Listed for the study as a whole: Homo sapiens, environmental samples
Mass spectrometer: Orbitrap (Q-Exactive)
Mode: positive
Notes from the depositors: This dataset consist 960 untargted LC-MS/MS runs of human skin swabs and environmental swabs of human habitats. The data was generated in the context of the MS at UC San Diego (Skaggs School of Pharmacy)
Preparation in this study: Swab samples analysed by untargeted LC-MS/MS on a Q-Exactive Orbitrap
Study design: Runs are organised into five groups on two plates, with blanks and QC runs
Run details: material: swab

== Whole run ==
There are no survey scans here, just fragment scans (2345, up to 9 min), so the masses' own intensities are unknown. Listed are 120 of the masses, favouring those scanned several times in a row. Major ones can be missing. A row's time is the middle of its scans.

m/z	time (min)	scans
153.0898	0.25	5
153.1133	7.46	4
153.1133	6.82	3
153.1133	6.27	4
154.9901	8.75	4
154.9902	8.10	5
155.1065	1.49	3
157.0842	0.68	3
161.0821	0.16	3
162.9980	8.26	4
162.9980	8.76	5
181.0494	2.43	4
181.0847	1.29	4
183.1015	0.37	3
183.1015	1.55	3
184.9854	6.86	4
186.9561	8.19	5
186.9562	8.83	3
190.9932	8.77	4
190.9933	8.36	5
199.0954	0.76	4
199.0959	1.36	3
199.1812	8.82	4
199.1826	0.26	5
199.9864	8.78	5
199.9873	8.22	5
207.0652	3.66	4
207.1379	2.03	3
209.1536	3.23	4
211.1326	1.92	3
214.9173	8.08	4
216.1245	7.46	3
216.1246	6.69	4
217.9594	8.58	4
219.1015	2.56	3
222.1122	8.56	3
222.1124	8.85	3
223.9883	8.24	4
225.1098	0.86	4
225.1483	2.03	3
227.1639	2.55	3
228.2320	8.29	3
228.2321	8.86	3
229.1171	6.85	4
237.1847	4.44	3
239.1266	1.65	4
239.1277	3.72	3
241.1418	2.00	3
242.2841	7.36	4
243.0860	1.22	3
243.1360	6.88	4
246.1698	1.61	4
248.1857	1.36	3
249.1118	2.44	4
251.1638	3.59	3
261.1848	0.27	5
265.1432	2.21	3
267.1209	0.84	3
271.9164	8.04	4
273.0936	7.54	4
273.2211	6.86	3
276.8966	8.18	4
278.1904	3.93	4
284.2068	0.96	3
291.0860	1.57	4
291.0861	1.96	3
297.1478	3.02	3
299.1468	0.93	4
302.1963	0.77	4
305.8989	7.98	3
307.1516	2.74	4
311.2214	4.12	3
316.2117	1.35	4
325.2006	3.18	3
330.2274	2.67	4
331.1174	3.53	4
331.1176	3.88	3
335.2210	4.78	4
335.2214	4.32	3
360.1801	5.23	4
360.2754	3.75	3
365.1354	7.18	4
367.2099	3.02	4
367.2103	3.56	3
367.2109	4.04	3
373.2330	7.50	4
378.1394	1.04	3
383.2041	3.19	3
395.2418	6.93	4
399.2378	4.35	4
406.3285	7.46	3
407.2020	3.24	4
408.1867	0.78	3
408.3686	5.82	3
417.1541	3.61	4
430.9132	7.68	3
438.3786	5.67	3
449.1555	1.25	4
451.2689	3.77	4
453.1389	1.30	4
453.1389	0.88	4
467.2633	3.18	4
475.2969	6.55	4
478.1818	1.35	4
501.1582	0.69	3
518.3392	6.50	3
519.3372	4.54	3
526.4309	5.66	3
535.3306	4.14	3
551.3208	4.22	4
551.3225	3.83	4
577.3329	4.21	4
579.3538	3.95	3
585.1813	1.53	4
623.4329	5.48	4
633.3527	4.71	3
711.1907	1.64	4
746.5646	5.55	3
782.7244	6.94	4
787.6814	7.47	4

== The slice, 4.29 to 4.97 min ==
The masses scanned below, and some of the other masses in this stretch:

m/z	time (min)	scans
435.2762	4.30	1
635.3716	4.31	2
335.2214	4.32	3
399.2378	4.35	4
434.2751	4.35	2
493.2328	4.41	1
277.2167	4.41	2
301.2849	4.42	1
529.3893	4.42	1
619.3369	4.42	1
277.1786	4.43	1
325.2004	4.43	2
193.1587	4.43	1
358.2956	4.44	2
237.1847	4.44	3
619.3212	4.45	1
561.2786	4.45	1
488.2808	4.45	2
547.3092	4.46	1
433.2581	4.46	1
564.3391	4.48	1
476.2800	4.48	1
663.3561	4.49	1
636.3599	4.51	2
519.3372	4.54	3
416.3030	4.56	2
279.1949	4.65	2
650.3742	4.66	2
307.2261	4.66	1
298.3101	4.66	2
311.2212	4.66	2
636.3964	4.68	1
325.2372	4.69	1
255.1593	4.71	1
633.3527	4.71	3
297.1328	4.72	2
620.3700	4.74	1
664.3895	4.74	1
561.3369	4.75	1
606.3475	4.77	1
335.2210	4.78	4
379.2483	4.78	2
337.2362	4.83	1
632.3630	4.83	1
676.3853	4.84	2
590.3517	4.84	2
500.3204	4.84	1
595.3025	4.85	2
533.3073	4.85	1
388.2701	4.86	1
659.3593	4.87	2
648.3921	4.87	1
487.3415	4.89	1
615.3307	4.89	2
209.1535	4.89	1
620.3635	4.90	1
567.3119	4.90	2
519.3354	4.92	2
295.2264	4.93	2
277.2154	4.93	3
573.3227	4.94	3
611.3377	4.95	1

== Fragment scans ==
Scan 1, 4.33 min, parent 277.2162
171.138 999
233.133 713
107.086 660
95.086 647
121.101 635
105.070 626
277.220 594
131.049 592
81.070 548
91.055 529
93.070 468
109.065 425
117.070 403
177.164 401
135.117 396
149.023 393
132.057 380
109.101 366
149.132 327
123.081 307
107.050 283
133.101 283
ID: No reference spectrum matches. No formula scored well. Fragments with one fitting formula: 149.132 C11H17+, 135.117 C10H15+, 117.070 C9H9+, 109.101 C8H13+, 109.065 C7H9O+, 107.086 C8H11+, 107.050 C7H7O+, 105.070 C8H9+, 95.086 C7H11+, 93.070 C7H9+, 91.055 C7H7+, 81.070 C6H9+. Possible markers: 91.055 (benzyl or tropylium).

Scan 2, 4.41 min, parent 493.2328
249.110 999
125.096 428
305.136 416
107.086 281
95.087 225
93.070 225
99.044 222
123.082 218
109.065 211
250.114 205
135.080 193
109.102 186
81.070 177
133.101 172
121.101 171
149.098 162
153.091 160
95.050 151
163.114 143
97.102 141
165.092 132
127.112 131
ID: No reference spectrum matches. No formula scored well. Fragments with one fitting formula: 165.092 C10H13O2+, 127.112 C8H15O+, 109.102 C8H13+, 109.065 C7H9O+, 107.086 C8H11+, 99.044 C5H7O2+, 97.102 C7H13+, 95.050 C6H7O+, 93.070 C7H9+, 81.070 C6H9+.

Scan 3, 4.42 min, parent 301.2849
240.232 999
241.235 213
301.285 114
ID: Likely lauramidopropyl dimethylamine oxide, CCCCCCCCCCCC(=O)NCCC[N+](C)(C)[O-] or a close isomer (C17H36N2O2, [M+H]+).
Assigned peaks:
- 301.285 precursor
- 240.232 C15H30NO+ loss of C2H7NO

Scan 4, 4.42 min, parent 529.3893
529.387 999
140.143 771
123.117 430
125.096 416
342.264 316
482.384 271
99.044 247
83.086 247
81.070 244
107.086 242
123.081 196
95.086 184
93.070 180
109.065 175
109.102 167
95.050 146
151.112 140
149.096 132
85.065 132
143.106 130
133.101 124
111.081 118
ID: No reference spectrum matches. No formula scored well. Fragments with one fitting formula: 140.143 C9H18N+, 123.117 C9H15+, 111.081 C7H11O+, 109.102 C8H13+, 109.065 C7H9O+, 107.086 C8H11+, 99.044 C5H7O2+, 95.086 C7H11+, 95.050 C6H7O+, 93.070 C7H9+, 85.065 C5H9O+, 83.086 C6H11+, 81.070 C6H9+.

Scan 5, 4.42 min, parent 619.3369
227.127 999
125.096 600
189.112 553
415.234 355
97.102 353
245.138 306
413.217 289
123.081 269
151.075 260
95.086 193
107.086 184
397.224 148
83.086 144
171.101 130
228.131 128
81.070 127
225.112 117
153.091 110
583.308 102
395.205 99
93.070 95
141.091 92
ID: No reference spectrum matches. No formula scored well. Fragments with one fitting formula: 141.091 C8H13O2+, 107.086 C8H11+, 97.102 C7H13+, 95.086 C7H11+, 93.070 C7H9+, 83.086 C6H11+, 81.070 C6H9+.

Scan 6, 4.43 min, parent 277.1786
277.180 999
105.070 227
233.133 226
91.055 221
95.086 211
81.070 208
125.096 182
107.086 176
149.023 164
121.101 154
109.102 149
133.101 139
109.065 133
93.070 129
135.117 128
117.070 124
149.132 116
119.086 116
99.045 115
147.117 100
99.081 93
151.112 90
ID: Best ion formula, uncertain: C17H25O3+. This scan alone may not settle the call.
Assigned peaks:
- 277.180 precursor
- 151.112 C10H15O+ loss of C7H10O2
- 149.132 C11H17+ loss of C6H8O3
- 149.023 C8H5O3+ loss of C9H20
- 147.117 C11H15+ loss of C6H10O3
- 135.117 C10H15+ loss of C7H10O3
- 119.086 C9H11+ loss of C8H14O3
- 117.070 C9H9+ loss of C8H16O3
- 109.102 C8H13+ loss of C9H12O3
- 109.065 C7H9O+ loss of C10H16O2
- 107.086 C8H11+ loss of C9H14O3
- 105.070 C8H9+ loss of C9H16O3
- 99.081 C6H11O+ loss of C11H14O2
- 99.045 C5H7O2+ loss of C12H18O
- 95.086 C7H11+ loss of C10H14O3
- 93.070 C7H9+ loss of C10H16O3
- 91.055 C7H7+ loss of C10H18O3
- 81.070 C6H9+ loss of C11H16O3

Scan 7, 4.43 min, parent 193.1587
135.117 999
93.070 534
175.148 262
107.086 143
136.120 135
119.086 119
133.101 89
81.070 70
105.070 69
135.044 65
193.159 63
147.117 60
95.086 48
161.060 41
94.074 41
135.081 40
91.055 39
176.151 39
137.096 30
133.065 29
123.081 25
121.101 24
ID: C13H21O+; most likely C13H20O as [M+H]+. No structure assigned.
Assigned peaks:
- 193.159 precursor
- 175.148 C13H19+ loss of H2O
- 147.117 C11H15+ loss of C2H6O
- 135.117 C10H15+ loss of C3H6O
- 119.086 C9H11+ loss of C4H10O
- 107.086 C8H11+ loss of C5H10O
- 105.070 C8H9+ loss of C5H12O
- 95.086 C7H11+ loss of C6H10O
- 93.070 C7H9+ loss of C6H12O
- 81.070 C6H9+ loss of C7H12O
Structure candidates for C13H20O [M+H]+, most likely first:
- 10% Ionone, CC(=O)C=CC1C(C)=CCCC1(C)C
- 5% 1-(3-methyl-6-prop-1-en-2-ylcyclohex-2-en-1-yl)propan-2-one, C=C(C)C1CCC(C)=CC1CC(C)=O
- 4% pseudoionone, CC(=O)C=CC=C(C)CCC=C(C)C
- 81% something else

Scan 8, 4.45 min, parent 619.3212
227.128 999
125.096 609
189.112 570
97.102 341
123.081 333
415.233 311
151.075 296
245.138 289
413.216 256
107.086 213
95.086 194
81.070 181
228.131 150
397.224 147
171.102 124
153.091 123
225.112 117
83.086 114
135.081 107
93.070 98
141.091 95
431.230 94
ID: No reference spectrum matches. Ranked ion formulas (unconfirmed): C32H47N2O10+, score 0.09. Fragments with one fitting formula: 171.102 C9H15O3+, 141.091 C8H13O2+, 107.086 C8H11+, 97.102 C7H13+, 95.086 C7H11+, 93.070 C7H9+, 83.086 C6H11+, 81.070 C6H9+.

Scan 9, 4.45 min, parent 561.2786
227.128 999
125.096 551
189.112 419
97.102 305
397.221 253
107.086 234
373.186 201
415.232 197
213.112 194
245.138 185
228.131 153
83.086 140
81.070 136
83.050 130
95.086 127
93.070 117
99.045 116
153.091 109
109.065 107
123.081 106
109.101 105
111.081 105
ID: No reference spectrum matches. No formula scored well. Fragments with one fitting formula: 111.081 C7H11O+, 109.101 C8H13+, 109.065 C7H9O+, 107.086 C8H11+, 99.045 C5H7O2+, 97.102 C7H13+, 95.086 C7H11+, 93.070 C7H9+, 83.086 C6H11+, 83.050 C5H7O+, 81.070 C6H9+.

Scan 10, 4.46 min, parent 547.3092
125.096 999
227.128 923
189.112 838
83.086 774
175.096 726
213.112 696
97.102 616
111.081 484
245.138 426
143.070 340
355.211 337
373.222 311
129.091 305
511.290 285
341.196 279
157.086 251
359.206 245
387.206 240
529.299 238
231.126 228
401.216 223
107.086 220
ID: Best ion formula, uncertain: C27H47O11+.
Assigned peaks:
- 529.299 C27H45O10+ loss of H2O
- 511.290 C27H43O9+ loss of 2 H2O
- 401.216 C20H33O8+ loss of C7H14O3
- 373.222 C19H33O7+ loss of C8H14O4
- 359.206 C18H31O7+ loss of C9H16O4
- 355.211 C19H31O6+ loss of C8H16O5
- 341.196 C18H29O6+
- 245.138 C12H21O5+
- 227.128 C12H19O4+
- 213.112 C11H17O4+
- 189.112 C9H17O4+
- 175.096 C8H15O4+
- 157.086 C8H13O3+
- 143.070 C7H11O3+
- 129.091 C7H13O2+
- 111.081 C7H11O+
- 107.086 C8H11+
- 97.102 C7H13+
- 83.086 C6H11+

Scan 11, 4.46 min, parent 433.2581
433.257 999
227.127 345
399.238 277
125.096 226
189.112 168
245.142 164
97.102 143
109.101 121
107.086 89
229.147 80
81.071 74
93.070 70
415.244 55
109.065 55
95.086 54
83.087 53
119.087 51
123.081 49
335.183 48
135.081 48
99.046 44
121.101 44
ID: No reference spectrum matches. No formula scored well. Fragments with one fitting formula: 109.101 C8H13+, 109.065 C7H9O+, 107.086 C8H11+, 97.102 C7H13+, 95.086 C7H11+, 93.070 C7H9+.

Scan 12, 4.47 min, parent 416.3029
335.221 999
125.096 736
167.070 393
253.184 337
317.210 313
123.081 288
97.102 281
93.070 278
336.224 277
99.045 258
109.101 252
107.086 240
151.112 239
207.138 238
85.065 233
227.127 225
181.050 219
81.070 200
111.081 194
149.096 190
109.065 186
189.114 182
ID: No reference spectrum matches. No formula scored well. Fragments with one fitting formula: 111.081 C7H11O+, 109.101 C8H13+, 109.065 C7H9O+, 107.086 C8H11+, 99.045 C5H7O2+, 97.102 C7H13+, 93.070 C7H9+, 85.065 C5H9O+, 81.070 C6H9+.

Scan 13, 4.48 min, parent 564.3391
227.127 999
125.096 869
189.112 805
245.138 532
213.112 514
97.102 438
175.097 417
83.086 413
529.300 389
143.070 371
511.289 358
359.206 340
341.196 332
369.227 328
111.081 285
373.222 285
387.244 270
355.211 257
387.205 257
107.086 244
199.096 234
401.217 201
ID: Best ion formula, uncertain: C27H50NO11+.
Assigned peaks:
- 529.300 C27H45O10+ loss of H2O + NH3
- 511.289 C27H43O9+ loss of 2 H2O + NH3
- 401.217 C20H33O8+ loss of C7H17NO3
- 373.222 C19H33O7+ loss of C8H17NO4
- 369.227 C20H33O6+ loss of C7H17NO5
- 359.206 C18H31O7+
- 355.211 C19H31O6+
- 341.196 C18H29O6+
- 245.138 C12H21O5+
- 227.127 C12H19O4+
- 213.112 C11H17O4+
- 199.096 C10H15O4+
- 189.112 C9H17O4+
- 175.097 C8H15O4+
- 143.070 C7H11O3+
- 111.081 C7H11O+
- 107.086 C8H11+
- 97.102 C7H13+
- 83.086 C6H11+

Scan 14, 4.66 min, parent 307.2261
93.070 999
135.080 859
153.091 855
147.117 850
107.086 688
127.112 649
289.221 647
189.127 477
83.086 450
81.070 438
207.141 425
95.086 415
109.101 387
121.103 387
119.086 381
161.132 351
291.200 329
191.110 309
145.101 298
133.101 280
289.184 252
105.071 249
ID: C19H31O3+; most likely C19H30O3 as [M+H]+. No structure assigned.
Assigned peaks:
- 189.127 C13H17O+ loss of C6H14O2
- 161.132 C12H17+ loss of C7H14O3
- 153.091 C9H13O2+ loss of C10H18O
- 147.117 C11H15+ loss of C8H16O3
- 145.101 C11H13+ loss of C8H18O3
- 127.112 C8H15O+ loss of C11H16O2
- 119.086 C9H11+ loss of C10H20O3
- 109.101 C8H13+ loss of C11H18O3
- 107.086 C8H11+
- 95.086 C7H11+
- 93.070 C7H9+
- 83.086 C6H11+
- 81.070 C6H9+

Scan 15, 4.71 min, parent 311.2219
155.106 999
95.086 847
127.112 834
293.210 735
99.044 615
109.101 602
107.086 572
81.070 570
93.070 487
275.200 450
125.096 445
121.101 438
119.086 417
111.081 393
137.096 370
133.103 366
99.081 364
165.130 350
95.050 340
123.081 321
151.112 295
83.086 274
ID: Ion formula C18H31O4+; adduct and structure open.
Assigned peaks:
- 293.210 C18H29O3+ loss of H2O
- 275.200 C18H27O2+ loss of 2 H2O
- 155.106 C9H15O2+ loss of C9H16O2
- 151.112 C10H15O+ loss of C8H16O3
- 137.096 C9H13O+ loss of C9H18O3
- 127.112 C8H15O+ loss of C10H16O3
- 119.086 C9H11+ loss of C9H20O4
- 111.081 C7H11O+
- 109.101 C8H13+
- 107.086 C8H11+
- 99.081 C6H11O+
- 99.044 C5H7O2+
- 95.086 C7H11+
- 95.050 C6H7O+
- 93.070 C7H9+
- 83.086 C6H11+
- 81.070 C6H9+

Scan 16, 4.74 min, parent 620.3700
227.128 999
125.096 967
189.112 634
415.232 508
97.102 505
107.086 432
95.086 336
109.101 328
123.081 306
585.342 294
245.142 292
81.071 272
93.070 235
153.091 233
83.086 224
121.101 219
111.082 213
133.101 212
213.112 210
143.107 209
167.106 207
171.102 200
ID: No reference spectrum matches. No formula scored well. Fragments with one fitting formula: 171.102 C9H15O3+, 143.107 C8H15O2+, 109.101 C8H13+, 107.086 C8H11+, 97.102 C7H13+, 95.086 C7H11+, 93.070 C7H9+, 83.086 C6H11+, 81.071 C6H9+.

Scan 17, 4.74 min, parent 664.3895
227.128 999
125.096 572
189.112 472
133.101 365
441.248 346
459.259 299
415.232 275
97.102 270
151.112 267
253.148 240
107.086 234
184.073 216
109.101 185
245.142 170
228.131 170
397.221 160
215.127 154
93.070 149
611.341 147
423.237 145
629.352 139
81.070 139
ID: C32H58NO13+; most likely C32H54O13 as [M+NH4]+. No structure assigned.
Assigned peaks:
- 629.352 C32H53O12+ loss of H2O + NH3
- 611.341 C32H51O11+ loss of 2 H2O + NH3
- 459.259 C23H39O9+
- 441.248 C23H37O8+
- 415.232 C21H35O8+
- 397.221 C21H33O7+
- 227.128 C12H19O4+
- 215.127 C11H19O4+
- 189.112 C9H17O4+
- 151.112 C10H15O+
- 109.101 C8H13+
- 107.086 C8H11+
- 97.102 C7H13+
- 93.070 C7H9+
- 81.070 C6H9+

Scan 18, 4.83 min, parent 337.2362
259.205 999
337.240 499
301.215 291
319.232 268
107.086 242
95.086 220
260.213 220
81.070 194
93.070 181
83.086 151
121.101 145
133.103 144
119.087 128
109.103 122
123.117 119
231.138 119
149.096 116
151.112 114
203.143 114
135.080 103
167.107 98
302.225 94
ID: C20H33O4+; most likely C20H32O4 as [M+H]+. No structure assigned.
Assigned peaks:
- 337.240 precursor
- 301.215 C20H29O2+ loss of 2 H2O
- 260.213 C18H28O+•
- 259.205 C18H27O+ loss of C2H6O3
- 203.143 C14H19O+ loss of C6H14O3
- 167.107 C10H15O2+ loss of C10H18O2
- 151.112 C10H15O+ loss of C10H18O3
- 123.117 C9H15+
- 107.086 C8H11+
- 95.086 C7H11+
- 93.070 C7H9+
- 83.086 C6H11+
- 81.070 C6H9+

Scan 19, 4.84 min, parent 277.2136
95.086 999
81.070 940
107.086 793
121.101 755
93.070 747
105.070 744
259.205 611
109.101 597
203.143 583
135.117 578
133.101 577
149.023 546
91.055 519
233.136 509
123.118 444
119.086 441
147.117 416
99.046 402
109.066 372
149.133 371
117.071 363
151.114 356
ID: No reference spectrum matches. No formula scored well. Fragments with one fitting formula: 109.101 C8H13+, 95.086 C7H11+, 81.070 C6H9+.

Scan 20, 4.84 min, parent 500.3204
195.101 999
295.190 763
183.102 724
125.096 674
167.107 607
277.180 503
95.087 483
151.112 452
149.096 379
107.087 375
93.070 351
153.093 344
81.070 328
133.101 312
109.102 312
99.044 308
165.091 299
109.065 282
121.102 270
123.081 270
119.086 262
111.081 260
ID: Ion formula C26H46NO8+; adduct and structure open.
Assigned peaks:
- 295.190 C17H27O4+
- 277.180 C17H25O3+
- 195.101 C11H15O3+
- 183.102 C10H15O3+
- 167.107 C10H15O2+
- 165.091 C10H13O2+
- 151.112 C10H15O+
- 119.086 C9H11+
- 111.081 C7H11O+
- 109.102 C8H13+
- 109.065 C7H9O+
- 99.044 C5H7O2+
- 93.070 C7H9+
- 81.070 C6H9+

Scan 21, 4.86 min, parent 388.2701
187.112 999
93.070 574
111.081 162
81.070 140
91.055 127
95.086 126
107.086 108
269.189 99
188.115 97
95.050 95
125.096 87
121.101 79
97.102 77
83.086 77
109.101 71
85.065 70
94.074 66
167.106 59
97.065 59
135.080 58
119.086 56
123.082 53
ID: Best ion formula, uncertain: C20H38NO6+. This scan alone may not settle the call.
Assigned peaks:
- 269.189 C19H25O+
- 187.112 C13H15O+
- 167.106 C10H15O2+
- 119.086 C9H11+
- 111.081 C7H11O+
- 109.101 C8H13+
- 107.086 C8H11+
- 97.102 C7H13+
- 97.065 C6H9O+
- 95.086 C7H11+
- 95.050 C6H7O+
- 93.070 C7H9+
- 91.055 C7H7+
- 85.065 C5H9O+
- 83.086 C6H11+
- 81.070 C6H9+

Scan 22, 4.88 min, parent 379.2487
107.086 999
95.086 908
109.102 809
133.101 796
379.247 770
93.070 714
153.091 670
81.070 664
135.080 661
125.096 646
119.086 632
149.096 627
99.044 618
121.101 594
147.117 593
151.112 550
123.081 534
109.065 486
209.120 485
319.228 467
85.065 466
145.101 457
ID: C22H35O5+; most likely C22H34O5 as [M+H]+. No structure assigned.
Assigned peaks:
- 379.247 precursor
- 319.228 C20H31O3+ loss of C2H4O2
- 153.091 C9H13O2+
- 151.112 C10H15O+
- 147.117 C11H15+
- 145.101 C11H13+
- 119.086 C9H11+
- 109.102 C8H13+
- 109.065 C7H9O+
- 107.086 C8H11+
- 99.044 C5H7O2+
- 95.086 C7H11+
- 93.070 C7H9+
- 85.065 C5H9O+
- 81.070 C6H9+

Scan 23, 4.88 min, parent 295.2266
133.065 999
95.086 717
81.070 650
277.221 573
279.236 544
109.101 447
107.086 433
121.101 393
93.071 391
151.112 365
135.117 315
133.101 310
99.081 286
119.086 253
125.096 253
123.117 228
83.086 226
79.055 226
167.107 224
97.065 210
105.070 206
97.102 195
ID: C18H31O3+ fits the precursor's mass; [M+H]+ of C18H30O3. Structure not assigned.
Assigned peaks:
- 167.107 C10H15O2+ loss of C8H16O
- 151.112 C10H15O+ loss of C8H16O2
- 135.117 C10H15+ loss of C8H16O3
- 133.065 C9H9O+
- 123.117 C9H15+ loss of C9H16O3
- 119.086 C9H11+ loss of C9H20O3
- 109.101 C8H13+ loss of C10H18O3
- 107.086 C8H11+ loss of C10H20O3
- 105.070 C8H9+ loss of C10H22O3
- 99.081 C6H11O+ loss of C12H20O2
- 97.102 C7H13+ loss of C11H18O3
- 97.065 C6H9O+ loss of C12H22O2
- 95.086 C7H11+
- 83.086 C6H11+
- 81.070 C6H9+
- 79.055 C6H7+

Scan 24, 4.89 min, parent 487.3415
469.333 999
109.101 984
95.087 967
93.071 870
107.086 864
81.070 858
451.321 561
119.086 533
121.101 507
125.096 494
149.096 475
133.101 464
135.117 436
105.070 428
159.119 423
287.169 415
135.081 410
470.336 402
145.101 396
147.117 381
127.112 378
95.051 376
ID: Best ion formula, uncertain: C30H47O5+. This scan alone may not settle the call.
Assigned peaks:
- 469.333 C30H45O4+ loss of H2O
- 451.321 C30H43O3+ loss of 2 H2O
- 147.117 C11H15+
- 145.101 C11H13+
- 135.117 C10H15+
- 127.112 C8H15O+
- 119.086 C9H11+
- 109.101 C8H13+
- 107.086 C8H11+
- 105.070 C8H9+
- 81.070 C6H9+

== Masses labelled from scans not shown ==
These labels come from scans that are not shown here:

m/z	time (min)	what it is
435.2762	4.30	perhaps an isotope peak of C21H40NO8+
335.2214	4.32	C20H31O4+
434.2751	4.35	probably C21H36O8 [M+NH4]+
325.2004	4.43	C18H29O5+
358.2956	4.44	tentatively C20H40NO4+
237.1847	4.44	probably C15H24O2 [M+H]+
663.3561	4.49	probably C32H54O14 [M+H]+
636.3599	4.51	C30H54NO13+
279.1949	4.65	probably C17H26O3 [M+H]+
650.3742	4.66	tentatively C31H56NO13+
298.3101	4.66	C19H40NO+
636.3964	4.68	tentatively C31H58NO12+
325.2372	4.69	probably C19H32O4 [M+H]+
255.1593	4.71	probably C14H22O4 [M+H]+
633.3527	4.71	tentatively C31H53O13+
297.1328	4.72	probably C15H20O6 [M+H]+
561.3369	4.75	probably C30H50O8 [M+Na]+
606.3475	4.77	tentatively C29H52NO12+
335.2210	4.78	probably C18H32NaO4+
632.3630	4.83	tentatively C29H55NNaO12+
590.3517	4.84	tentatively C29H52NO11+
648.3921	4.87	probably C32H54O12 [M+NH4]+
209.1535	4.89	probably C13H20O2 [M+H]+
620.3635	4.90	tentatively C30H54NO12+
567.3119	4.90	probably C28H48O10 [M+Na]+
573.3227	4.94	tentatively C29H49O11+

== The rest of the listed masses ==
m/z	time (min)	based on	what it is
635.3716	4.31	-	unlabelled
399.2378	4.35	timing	probably [M+H-H2O]+ of the molecule that gives 434.2751 (C21H36O8)
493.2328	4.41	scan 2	unlabelled
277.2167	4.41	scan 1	unlabelled
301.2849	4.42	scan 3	likely lauramidopropyl dimethylamine oxide or an isomer, C17H36N2O2 [M+H]+, usually a lab contaminant
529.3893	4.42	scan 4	unlabelled
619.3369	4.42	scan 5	unlabelled
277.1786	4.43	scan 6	tentatively C17H25O3+
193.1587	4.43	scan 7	probably C13H20O [M+H]+
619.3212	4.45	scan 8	unlabelled
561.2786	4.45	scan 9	unlabelled
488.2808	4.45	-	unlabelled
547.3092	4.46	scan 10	tentatively C27H47O11+
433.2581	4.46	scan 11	unlabelled
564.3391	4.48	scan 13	tentatively C27H50NO11+
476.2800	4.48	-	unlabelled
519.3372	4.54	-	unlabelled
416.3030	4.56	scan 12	unlabelled
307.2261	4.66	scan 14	probably C19H30O3 [M+H]+
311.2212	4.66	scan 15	C18H31O4+
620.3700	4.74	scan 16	unlabelled
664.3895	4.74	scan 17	probably C32H54O13 [M+NH4]+
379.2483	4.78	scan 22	probably C22H34O5 [M+H]+
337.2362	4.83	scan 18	probably C20H32O4 [M+H]+
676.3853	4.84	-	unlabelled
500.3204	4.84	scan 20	C26H46NO8+
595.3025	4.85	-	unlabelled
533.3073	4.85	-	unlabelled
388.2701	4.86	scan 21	tentatively C20H38NO6+
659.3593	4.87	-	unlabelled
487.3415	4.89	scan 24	tentatively C30H47O5+
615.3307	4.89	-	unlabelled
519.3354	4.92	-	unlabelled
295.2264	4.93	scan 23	probably C18H30O3 [M+H]+
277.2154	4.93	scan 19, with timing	probably [M+H-H2O]+ of the molecule that gives 295.2264 (C18H30O3)
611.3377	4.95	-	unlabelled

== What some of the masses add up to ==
- At 4.35 min, 2 masses probably come from one molecule, C21H36O8: 434.2751 [M+NH4]+ and 399.2378 [M+H-H2O]+.
- At 4.93 min, 2 masses probably come from one molecule, C18H30O3: 295.2264 [M+H]+ and 277.2154 [M+H-H2O]+.